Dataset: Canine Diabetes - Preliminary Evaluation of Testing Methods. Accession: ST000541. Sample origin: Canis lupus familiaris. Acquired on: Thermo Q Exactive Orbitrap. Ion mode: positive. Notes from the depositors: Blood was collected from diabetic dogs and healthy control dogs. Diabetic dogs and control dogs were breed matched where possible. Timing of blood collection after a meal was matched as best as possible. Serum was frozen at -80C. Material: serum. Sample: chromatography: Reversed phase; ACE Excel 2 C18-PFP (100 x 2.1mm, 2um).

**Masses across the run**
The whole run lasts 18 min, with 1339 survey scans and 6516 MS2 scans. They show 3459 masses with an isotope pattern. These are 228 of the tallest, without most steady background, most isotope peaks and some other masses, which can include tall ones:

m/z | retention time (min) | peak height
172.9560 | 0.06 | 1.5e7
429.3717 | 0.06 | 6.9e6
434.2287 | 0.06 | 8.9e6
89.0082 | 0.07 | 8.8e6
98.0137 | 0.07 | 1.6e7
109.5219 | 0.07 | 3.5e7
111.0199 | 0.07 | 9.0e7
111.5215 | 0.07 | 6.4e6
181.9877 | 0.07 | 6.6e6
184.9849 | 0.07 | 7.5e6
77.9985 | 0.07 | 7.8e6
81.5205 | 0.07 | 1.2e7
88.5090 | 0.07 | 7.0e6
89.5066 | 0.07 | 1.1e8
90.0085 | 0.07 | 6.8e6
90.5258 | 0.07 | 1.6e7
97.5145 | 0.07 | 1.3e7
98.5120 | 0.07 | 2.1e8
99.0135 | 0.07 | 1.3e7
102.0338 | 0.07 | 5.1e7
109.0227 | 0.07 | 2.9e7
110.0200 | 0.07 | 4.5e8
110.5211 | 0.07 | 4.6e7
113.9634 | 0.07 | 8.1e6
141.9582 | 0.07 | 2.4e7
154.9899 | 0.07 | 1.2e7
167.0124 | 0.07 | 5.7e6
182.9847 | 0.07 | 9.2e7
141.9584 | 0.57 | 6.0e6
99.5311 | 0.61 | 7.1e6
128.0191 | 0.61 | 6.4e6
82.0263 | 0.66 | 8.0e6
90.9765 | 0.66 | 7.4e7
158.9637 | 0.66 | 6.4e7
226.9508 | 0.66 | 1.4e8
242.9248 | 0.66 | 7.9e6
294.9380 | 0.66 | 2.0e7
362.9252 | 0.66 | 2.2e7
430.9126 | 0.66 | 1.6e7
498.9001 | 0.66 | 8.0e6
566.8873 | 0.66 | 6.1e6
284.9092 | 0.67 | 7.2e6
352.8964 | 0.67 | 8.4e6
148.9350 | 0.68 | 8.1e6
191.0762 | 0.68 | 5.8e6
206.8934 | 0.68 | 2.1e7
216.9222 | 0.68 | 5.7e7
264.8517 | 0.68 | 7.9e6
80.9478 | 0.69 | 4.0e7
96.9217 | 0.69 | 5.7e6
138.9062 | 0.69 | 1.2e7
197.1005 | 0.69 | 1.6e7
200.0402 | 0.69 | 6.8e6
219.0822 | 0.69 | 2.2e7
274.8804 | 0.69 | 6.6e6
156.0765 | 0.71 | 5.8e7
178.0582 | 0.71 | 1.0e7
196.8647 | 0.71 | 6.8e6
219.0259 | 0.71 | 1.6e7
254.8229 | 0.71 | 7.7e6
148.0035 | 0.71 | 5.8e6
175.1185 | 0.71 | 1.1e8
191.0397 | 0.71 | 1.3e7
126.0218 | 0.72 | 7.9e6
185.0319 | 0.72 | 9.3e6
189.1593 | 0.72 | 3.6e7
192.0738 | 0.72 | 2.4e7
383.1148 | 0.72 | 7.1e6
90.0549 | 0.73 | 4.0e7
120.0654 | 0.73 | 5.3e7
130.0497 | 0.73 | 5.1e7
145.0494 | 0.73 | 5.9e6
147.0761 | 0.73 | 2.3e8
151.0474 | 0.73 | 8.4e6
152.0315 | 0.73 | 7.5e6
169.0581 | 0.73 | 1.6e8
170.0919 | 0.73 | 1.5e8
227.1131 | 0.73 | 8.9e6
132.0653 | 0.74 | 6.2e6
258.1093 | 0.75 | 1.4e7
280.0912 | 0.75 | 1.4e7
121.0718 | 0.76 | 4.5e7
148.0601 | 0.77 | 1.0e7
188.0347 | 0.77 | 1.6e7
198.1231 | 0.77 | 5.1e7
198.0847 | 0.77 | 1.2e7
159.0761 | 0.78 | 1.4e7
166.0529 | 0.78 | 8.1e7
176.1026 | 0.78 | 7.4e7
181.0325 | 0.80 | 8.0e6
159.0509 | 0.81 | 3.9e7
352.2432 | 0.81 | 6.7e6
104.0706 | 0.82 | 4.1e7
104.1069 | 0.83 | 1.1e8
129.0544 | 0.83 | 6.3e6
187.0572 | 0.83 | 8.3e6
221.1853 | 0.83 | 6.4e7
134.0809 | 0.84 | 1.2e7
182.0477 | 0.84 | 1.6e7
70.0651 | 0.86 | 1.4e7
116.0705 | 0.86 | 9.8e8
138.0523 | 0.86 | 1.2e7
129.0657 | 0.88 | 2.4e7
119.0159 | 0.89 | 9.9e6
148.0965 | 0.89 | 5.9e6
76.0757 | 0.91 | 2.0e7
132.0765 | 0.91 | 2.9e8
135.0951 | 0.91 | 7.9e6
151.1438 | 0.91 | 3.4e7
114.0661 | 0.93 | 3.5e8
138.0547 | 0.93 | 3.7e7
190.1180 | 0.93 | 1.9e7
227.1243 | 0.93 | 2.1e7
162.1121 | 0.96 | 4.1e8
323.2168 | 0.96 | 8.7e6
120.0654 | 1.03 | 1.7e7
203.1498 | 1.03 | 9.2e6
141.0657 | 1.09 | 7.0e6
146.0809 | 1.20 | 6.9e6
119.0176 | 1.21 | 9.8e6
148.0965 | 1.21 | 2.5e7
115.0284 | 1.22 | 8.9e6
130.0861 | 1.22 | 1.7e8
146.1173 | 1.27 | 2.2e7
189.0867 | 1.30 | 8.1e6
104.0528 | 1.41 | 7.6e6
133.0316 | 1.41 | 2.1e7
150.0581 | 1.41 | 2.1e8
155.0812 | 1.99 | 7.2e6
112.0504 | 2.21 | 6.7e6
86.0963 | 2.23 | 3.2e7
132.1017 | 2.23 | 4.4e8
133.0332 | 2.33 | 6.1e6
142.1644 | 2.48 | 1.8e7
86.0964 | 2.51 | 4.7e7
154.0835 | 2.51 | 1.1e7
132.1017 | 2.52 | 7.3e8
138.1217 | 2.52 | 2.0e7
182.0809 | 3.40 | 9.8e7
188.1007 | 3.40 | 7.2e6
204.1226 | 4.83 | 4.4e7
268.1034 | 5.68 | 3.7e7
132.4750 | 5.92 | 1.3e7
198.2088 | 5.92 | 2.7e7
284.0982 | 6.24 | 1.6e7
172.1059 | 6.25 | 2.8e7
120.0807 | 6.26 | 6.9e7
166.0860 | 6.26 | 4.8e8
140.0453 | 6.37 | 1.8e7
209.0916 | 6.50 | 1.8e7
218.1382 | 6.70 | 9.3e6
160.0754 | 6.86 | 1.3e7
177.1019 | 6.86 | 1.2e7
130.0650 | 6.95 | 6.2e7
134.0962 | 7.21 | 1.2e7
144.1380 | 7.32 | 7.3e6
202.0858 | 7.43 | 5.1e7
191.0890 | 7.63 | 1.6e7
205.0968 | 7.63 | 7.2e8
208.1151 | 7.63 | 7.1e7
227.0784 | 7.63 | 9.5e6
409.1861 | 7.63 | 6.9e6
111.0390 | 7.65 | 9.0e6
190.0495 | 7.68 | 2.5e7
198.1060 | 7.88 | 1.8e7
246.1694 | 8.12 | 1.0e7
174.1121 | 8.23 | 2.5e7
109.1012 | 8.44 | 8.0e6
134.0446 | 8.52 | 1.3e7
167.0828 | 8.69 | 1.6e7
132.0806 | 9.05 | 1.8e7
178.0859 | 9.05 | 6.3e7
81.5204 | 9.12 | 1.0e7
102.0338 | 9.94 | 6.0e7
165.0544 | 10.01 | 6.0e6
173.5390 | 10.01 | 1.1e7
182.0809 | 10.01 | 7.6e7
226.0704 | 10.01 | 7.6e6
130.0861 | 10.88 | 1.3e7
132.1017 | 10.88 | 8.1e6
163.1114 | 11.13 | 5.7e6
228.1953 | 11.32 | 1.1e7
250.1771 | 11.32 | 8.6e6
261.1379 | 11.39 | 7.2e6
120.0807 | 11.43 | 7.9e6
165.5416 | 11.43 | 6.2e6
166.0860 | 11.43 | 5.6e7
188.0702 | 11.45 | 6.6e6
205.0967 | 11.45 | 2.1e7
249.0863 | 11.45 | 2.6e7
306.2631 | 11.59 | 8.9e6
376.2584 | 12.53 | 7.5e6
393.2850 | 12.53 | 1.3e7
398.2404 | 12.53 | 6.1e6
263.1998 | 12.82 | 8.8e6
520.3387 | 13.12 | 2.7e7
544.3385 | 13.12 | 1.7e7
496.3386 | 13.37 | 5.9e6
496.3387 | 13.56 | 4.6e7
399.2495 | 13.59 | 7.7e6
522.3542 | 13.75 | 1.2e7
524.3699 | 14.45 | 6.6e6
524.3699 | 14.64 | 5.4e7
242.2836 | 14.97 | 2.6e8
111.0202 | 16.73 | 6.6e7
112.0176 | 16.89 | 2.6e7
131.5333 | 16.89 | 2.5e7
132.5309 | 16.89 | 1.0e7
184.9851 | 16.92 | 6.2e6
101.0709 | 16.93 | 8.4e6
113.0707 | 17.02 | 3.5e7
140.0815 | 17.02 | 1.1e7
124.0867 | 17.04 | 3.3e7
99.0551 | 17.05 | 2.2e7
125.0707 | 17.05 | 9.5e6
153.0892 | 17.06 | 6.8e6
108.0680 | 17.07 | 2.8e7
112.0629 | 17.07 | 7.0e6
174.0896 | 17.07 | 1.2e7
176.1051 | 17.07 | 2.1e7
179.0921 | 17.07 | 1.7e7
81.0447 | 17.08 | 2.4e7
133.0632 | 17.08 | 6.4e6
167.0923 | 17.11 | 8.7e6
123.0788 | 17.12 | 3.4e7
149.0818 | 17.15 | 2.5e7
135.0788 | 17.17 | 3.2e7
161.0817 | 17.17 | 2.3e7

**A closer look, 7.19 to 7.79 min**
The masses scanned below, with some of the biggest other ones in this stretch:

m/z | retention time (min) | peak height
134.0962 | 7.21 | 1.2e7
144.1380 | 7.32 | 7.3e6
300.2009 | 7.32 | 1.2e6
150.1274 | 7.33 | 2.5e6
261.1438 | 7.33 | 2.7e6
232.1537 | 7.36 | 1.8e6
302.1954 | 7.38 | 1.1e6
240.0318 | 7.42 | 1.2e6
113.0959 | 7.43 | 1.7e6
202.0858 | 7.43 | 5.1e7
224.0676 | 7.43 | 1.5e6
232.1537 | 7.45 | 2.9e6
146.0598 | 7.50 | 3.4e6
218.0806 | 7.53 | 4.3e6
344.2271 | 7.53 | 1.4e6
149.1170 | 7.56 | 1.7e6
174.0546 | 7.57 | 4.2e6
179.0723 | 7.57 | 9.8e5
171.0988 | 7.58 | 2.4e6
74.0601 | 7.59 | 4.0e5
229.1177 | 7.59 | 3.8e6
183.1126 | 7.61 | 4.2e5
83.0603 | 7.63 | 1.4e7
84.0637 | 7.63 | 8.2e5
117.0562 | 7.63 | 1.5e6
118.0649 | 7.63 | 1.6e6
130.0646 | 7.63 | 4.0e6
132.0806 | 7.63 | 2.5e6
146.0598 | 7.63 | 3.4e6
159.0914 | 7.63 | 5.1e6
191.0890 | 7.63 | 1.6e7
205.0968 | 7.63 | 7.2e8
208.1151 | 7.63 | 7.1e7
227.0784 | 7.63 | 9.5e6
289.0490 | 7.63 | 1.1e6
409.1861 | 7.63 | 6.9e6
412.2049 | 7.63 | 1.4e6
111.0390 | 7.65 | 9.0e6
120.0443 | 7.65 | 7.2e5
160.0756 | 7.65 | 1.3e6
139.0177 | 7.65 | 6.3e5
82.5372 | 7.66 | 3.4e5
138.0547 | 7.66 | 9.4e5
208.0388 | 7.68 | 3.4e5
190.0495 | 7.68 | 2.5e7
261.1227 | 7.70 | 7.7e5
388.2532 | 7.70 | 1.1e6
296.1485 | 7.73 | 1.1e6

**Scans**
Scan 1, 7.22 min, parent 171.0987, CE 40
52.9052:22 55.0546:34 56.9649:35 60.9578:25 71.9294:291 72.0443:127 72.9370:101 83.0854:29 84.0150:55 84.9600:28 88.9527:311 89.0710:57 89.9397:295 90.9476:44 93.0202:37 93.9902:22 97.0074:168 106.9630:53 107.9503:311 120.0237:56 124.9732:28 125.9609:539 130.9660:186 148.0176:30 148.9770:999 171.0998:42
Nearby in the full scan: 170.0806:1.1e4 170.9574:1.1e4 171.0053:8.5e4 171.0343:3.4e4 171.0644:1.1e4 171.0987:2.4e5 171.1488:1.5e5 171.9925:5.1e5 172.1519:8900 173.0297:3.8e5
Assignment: Composition C7H16NaO3+; not identified further. Another ion of the same compound would help confirm this. Much of the strong signal is not assigned to this ion. The spectrum may be mixed.

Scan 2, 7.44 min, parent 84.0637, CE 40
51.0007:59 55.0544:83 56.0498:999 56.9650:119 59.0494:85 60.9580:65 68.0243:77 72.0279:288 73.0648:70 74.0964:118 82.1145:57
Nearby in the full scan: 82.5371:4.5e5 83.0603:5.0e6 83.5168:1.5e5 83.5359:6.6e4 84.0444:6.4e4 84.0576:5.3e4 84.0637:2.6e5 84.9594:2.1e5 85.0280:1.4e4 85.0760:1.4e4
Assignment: Likely formula C4H6N2 ([M+H]+, ion C4H7N2+). What was isolated is the M+1 isotope of that ion. (p = 0.70) The spectrum may be mixed.

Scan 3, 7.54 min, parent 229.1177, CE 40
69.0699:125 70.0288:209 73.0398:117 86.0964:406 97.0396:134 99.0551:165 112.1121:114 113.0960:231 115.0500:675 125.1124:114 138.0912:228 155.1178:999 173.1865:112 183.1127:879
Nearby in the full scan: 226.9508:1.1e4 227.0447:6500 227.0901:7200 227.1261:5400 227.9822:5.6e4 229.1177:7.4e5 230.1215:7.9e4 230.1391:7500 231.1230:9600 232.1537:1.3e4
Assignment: Likely formula C10H16N2O4 ([M+H]+, ion C10H17N2O4+). (p = 0.79).
Peak formulas, by exact mass:
  183.1127: C9H15N2O2+ (CH2O2 lost)
  155.1178: C8H15N2O+ (C2H2O3 lost)
  138.0912: C8H12NO+ (C2H5NO3 lost)
  115.0500: C4H7N2O2+ (C6H10O2 lost)
  113.0960: C7H13O+ (C3H4N2O3 lost)
  112.1121: C7H14N+ (C3H3NO4 lost)
  99.0551: C4H7N2O+ (C6H10O3 lost)
  97.0396: C4H5N2O+ (C6H12O3 lost)
  86.0964: C5H12N+ (C5H5NO4 lost)
  73.0398: C2H5N2O+ (C8H12O3 lost)
  70.0288: C3H4NO+ (C7H13NO3 lost)
  69.0699: C5H9+ (C5H8N2O4 lost)

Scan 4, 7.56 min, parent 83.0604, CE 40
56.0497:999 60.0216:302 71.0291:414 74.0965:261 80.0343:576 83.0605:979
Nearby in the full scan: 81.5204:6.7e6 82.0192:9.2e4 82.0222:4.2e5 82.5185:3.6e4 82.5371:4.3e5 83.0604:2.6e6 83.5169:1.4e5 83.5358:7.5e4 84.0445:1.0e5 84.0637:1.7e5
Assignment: Tentative composition C4H7N2+.

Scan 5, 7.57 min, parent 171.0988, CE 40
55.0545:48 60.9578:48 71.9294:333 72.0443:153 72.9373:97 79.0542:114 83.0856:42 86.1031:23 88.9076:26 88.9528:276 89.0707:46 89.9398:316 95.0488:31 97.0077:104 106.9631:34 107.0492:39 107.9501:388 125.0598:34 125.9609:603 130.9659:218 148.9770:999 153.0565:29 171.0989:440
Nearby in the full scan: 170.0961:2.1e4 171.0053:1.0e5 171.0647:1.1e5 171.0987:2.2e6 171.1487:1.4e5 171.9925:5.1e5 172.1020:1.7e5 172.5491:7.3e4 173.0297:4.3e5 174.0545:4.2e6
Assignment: Composition C7H16NaO3+; not identified further. Another ion of the same compound would help confirm this. Much of the strong signal is not assigned to this ion.

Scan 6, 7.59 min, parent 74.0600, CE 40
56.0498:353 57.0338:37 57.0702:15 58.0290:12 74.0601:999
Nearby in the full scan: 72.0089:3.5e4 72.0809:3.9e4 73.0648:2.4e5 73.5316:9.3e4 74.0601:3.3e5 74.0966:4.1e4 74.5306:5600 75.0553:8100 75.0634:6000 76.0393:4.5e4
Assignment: Tentatively Aminoacetone, CC(=O)CN (C3H7NO, [M+H]+). (p = 0.52).
Possible structures for C3H7NO [M+H]+ (probability):
  Aminoacetone, CC(=O)CN (0.52)
  something else (0.48)
Peak formulas, by exact mass:
  74.0601: C3H8NO+ (precursor)
  57.0338: C3H5O+ (NH3 lost)
  56.0498: C3H6N+ (H2O lost)

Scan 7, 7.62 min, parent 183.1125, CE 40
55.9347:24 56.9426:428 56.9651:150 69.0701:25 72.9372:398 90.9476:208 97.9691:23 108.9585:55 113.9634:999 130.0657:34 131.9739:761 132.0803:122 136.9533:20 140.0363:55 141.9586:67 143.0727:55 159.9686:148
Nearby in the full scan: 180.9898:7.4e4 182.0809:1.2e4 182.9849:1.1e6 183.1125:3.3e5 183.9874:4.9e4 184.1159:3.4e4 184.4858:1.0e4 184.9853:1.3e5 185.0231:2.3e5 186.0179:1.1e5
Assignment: Elutes with scan 3, which has this ion among its fragments, so it may be a piece formed before the scan. Going by this scan only: Likely inorganic or metal-containing ion. (p = 0.80) The spectrum may be mixed.

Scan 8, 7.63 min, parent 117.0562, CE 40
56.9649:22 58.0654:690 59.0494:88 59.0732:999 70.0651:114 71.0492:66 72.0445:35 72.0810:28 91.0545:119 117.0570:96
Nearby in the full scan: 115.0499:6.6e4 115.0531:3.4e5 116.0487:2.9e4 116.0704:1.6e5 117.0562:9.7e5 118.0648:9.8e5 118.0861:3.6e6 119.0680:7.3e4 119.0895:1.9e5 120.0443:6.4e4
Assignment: Formula: undetermined. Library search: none.

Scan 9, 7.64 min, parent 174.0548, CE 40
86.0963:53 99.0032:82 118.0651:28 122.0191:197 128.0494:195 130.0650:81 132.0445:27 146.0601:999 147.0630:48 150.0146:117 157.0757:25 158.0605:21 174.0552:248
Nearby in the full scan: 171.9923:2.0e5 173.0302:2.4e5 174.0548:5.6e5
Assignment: Composition C10H8NO2+; not identified further. (p = 1.00).
Possible structures (probability):
  (2-oxo-2,3-dihydro-1H-indol-3-yl)acetic acid, O=C(O)CC1C(O)=Nc2ccccc21 as [M+H-H2O]+ (0.26)
  N-Phenylmaleimide, O=C1C=CC(=O)N1c1ccccc1 as [M+H]+ (0.04)
  something else (0.70)
Peak formulas, by exact mass:
  174.0552: C10H8NO2+ (precursor)
  146.0601: C9H8NO+ (CO lost)
  130.0650: C9H8N+ (CO2 lost)
  128.0494: C9H6N+ (CH2O2 lost)

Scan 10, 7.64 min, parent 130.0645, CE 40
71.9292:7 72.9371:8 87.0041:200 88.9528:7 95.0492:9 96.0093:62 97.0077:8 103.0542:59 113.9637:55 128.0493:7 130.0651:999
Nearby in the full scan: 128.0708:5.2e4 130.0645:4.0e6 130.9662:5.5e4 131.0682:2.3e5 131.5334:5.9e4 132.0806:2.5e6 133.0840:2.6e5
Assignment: Composition C9H8N+; not identified further. Possibly formed in the source.

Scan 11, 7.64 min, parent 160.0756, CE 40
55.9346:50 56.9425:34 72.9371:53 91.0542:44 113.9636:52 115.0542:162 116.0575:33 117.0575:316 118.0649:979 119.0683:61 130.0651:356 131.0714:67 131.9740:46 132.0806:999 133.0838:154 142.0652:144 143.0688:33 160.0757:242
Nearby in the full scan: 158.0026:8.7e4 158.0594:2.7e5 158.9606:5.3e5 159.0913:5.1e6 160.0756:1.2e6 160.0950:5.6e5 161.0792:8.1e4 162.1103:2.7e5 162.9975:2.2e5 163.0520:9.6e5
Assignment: Likely formula C10H9NO ([M+H]+, ion C10H10NO+). (p = 0.94).
Possible structures for C10H9NO [M+H]+ (probability):
  Indole-3-acetaldehyde, O=CCc1c[nH]c2ccccc12 (0.28)
  something else (0.72)
Peak formulas, by exact mass:
  160.0757: C10H10NO+ (precursor)
  142.0652: C10H8N+ (H2O lost)
  132.0806: C9H10N+ (CO lost)
  130.0651: C9H8N+ (CH2O lost)
  118.0649: C8H8N+ (C2H2O lost)
  117.0575: C8H7N+•
  115.0542: C9H7+ (CH3NO lost)
  91.0542: C7H7+ (C3H3NO lost)

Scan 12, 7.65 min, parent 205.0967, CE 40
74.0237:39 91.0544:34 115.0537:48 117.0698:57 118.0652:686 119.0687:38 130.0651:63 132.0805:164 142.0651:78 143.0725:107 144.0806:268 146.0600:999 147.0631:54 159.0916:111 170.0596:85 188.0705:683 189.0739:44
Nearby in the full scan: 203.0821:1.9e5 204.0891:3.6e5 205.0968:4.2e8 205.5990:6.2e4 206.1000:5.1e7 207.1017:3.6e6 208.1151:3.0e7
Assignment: [M+H]+, C11H12N2O2, c12ccccc1[nH]cc2CC(N)C(=O)O, Tryptophan [level 2].
Peak formulas, by exact mass:
  188.0705: C11H10NO2+ (NH3 lost)
  170.0596: C11H8NO+ (H2O + NH3 lost)
  159.0916: C10H11N2+ tryptophan immonium
  146.0600: C9H8NO+ (C2H5NO lost)
  144.0806: C10H10N+ (CH3NO2 lost)
  143.0725: C10H9N+•
  142.0651: C10H8N+ (CH5NO2 lost)
  132.0805: C9H10N+ from *Cc1c[nH]c2ccccc12
  130.0651: C9H8N+ indolylmethyl (quinolinium)
  118.0652: C8H8N+ from *c1c[nH]c2ccccc12
  117.0698: C9H9+ (C2H4N2O2 lost)
  115.0537: C9H7+ (C2H6N2O2 lost)
  91.0544: C7H7+ (C4H6N2O2 lost)
  74.0237: C2H4NO2+ (C9H9N lost)

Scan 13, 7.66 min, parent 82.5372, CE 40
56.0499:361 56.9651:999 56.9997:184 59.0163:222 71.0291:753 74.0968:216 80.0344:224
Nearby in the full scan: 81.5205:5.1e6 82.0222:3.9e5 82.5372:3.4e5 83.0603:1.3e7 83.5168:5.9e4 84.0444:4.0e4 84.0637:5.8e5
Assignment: Formula: undetermined. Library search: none. The spectrum may be mixed.

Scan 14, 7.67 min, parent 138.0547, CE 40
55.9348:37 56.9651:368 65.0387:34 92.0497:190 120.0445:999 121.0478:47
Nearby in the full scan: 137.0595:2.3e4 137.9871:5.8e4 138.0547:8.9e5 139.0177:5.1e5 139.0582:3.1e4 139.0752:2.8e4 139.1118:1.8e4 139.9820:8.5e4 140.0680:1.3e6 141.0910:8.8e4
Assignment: Composition C7H8NO2+; not identified further. (p = 1.00).
Peak formulas, by exact mass:
  120.0445: C7H6NO+ (H2O lost)
  92.0497: C6H6N+ (CH2O2 lost)

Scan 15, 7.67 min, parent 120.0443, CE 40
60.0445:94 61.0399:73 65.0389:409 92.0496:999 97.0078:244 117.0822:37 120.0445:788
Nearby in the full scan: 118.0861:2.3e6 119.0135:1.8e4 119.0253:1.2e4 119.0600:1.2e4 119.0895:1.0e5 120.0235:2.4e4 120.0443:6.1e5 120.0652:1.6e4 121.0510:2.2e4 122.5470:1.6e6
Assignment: Appears at about the same time as scan 14, whose fragments include this mass, so it may be a piece formed before the scan. Going by this scan only: Tentatively 2-Aminobenzoic acid, Nc1ccccc1C(=O)O (C7H7NO2, [M+H-H2O]+). (p = 0.61).
Possible structures for C7H7NO2 [M+H-H2O]+ (probability):
  2-Aminobenzoic acid, Nc1ccccc1C(=O)O (0.61)
  something else (0.39)
Peak formulas, by exact mass:
  120.0445: C7H6NO+ (precursor)
  92.0496: C6H6N+ (CO lost)
  65.0389: C5H5+ (C2HNO lost)

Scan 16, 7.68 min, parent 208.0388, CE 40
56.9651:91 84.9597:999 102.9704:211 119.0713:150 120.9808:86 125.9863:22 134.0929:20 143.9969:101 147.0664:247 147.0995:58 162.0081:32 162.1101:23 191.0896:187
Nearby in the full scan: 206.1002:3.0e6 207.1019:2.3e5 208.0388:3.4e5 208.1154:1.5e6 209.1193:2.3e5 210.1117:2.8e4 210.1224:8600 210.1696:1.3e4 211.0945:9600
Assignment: Likely inorganic or metal-containing ion. A better scan would help confirm this. (p = 0.78) The spectrum may be mixed.

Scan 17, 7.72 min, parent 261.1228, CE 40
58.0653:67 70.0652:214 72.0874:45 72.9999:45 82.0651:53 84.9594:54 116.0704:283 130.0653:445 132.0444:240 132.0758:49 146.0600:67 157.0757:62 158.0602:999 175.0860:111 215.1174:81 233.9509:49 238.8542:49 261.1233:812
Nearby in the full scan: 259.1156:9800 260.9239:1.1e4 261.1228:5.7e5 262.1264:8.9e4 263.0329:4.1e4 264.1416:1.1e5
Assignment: Composition C14H17N2O3+; not identified further. (p = 0.99).
Peak formulas, by exact mass:
  261.1233: C14H17N2O3+ (precursor)
  215.1174: C13H15N2O+ (CH2O2 lost)
  175.0860: C10H11N2O+ (C4H6O2 lost)
  158.0602: C10H8NO+ (C4H9NO2 lost)
  157.0757: C10H9N2+ (C4H8O3 lost)
  146.0600: C9H8NO+ (C5H9NO2 lost)
  132.0444: C8H6NO+ (C6H11NO2 lost)
  130.0653: C9H8N+ (C5H9NO3 lost)
  116.0704: C5H10NO2+ (C9H7NO lost)
  82.0651: C5H8N+ (C9H9NO3 lost)
  70.0652: C4H8N+ (C10H9NO3 lost)
  58.0653: C3H8N+

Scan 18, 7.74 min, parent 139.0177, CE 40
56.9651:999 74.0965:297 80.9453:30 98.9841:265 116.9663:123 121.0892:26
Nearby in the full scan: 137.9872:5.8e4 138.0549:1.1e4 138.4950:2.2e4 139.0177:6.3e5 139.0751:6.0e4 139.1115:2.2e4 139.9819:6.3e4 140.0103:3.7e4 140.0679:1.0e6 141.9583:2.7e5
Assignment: Likely inorganic or metal-containing ion. (p = 0.80)

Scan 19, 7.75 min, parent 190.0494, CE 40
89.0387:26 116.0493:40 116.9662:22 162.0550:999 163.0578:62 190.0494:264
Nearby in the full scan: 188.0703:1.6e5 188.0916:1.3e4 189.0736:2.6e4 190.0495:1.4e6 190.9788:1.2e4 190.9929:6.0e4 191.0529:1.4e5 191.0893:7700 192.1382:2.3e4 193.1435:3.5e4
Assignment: Tentatively Kynurenic acid, O=C(O)c1cc(=O)c2ccccc2[nH]1 (C10H7NO3, [M+H]+). (p = 0.65).
Possible structures for C10H7NO3 [M+H]+ (probability):
  Kynurenic acid, O=C(O)c1cc(=O)c2ccccc2[nH]1 (0.65)
  8-hydroxy-2-quinolinecarboxylic acid, O=C(O)c1ccc2cccc(O)c2n1 (0.05)
  something else (0.30)
Peak formulas, by exact mass:
  190.0494: C10H8NO3+ (precursor)
  162.0550: C9H8NO2+ (CO lost)

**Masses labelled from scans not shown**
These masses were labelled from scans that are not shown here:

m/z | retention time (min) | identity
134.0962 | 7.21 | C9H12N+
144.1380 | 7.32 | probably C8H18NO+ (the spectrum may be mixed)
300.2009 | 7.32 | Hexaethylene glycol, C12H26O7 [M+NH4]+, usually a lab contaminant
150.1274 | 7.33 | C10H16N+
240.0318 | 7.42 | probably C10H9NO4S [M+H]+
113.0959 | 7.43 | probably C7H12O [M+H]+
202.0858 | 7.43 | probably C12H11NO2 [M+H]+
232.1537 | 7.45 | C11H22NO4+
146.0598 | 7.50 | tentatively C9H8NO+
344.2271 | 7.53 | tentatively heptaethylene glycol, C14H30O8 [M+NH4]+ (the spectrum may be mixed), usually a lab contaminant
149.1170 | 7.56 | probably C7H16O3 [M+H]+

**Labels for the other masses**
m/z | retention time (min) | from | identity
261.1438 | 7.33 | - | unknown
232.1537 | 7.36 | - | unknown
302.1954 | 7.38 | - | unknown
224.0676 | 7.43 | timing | probably [M+Na]+ of the molecule that gives 202.0858 (C12H11NO2)
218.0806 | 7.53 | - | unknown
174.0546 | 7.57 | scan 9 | C10H8NO2+
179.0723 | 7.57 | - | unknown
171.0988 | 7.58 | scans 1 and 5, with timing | probably [M+Na]+ of the molecule that gives 149.1170 (C7H16O3)
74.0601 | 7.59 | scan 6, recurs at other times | tentatively Aminoacetone, C3H7NO [M+H]+ (perhaps background, or a peak's tail)
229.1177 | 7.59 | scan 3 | probably C10H16N2O4 [M+H]+
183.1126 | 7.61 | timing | probably an in-source fragment of the molecule that gives 229.1177 (C10H16N2O4)
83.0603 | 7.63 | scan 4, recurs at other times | tentatively C4H7N2+ (perhaps background, or a peak's tail)
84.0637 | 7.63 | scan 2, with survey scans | probably an isotope peak of 83.0603
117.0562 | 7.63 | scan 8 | unknown
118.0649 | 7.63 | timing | probably an in-source fragment of the molecule that gives 205.0968 (putatively Tryptophan)
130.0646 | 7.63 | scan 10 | probably C9H8N+
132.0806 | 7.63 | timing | probably an in-source fragment of the molecule that gives 205.0968 (putatively Tryptophan)
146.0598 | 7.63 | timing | probably an in-source fragment of the molecule that gives 205.0968 (putatively Tryptophan)
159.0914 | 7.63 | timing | probably an in-source fragment of the molecule that gives 205.0968 (putatively Tryptophan)
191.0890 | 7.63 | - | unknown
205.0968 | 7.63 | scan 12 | putatively Tryptophan, C11H12N2O2 [M+H]+
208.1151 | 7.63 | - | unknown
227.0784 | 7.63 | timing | probably [M+Na]+ of the molecule that gives 205.0968 (putatively Tryptophan)
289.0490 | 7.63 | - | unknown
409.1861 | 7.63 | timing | probably [2M+H]+ of the molecule that gives 205.0968 (putatively Tryptophan)
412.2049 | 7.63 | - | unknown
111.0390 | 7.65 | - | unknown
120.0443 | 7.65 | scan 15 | tentatively 2-Aminobenzoic acid, C7H7NO2 [M+H-H2O]+
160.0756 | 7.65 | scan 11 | probably C10H9NO [M+H]+
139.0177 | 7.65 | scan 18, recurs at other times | probably an inorganic or metal-containing ion (perhaps background, or a peak's tail)
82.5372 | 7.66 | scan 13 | unknown
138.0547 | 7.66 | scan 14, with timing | probably [M+H]+ of the molecule that gives 120.0443 (tentatively 2-Aminobenzoic acid)
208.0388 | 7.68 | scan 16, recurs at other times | probably an inorganic or metal-containing ion (perhaps background, or a peak's tail)
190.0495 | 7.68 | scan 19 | tentatively Kynurenic acid, C10H7NO3 [M+H]+
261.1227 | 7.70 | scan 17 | C14H17N2O3+
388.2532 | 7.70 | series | likely a PEG-type polymer or detergent, in a series with steps of C2H4O
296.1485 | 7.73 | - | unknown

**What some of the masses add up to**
- At 7.43 min, 2 masses probably come from one molecule, C12H11NO2: 202.0858 [M+H]+ and 224.0676 [M+Na]+.
- At 7.56 min, 2 masses probably come from one molecule, C7H16O3: 149.1170 [M+H]+ and 171.0988 [M+Na]+.
- At 7.59 min, 2 masses probably come from one molecule, C10H16N2O4: 229.1177 [M+H]+ and 183.1126 fragment.
- At 7.63 min, 7 masses probably come from one molecule, putatively Tryptophan (C11H12N2O2): 205.0968 [M+H]+, 227.0784 [M+Na]+, 409.1861 [2M+H]+, 118.0649 fragment, 132.0806 fragment, 146.0598 fragment and 159.0914 fragment.
- At 7.65 min, 2 masses probably come from one molecule, tentatively 2-Aminobenzoic acid (C7H7NO2): 120.0443 [M+H-H2O]+ and 138.0547 [M+H]+.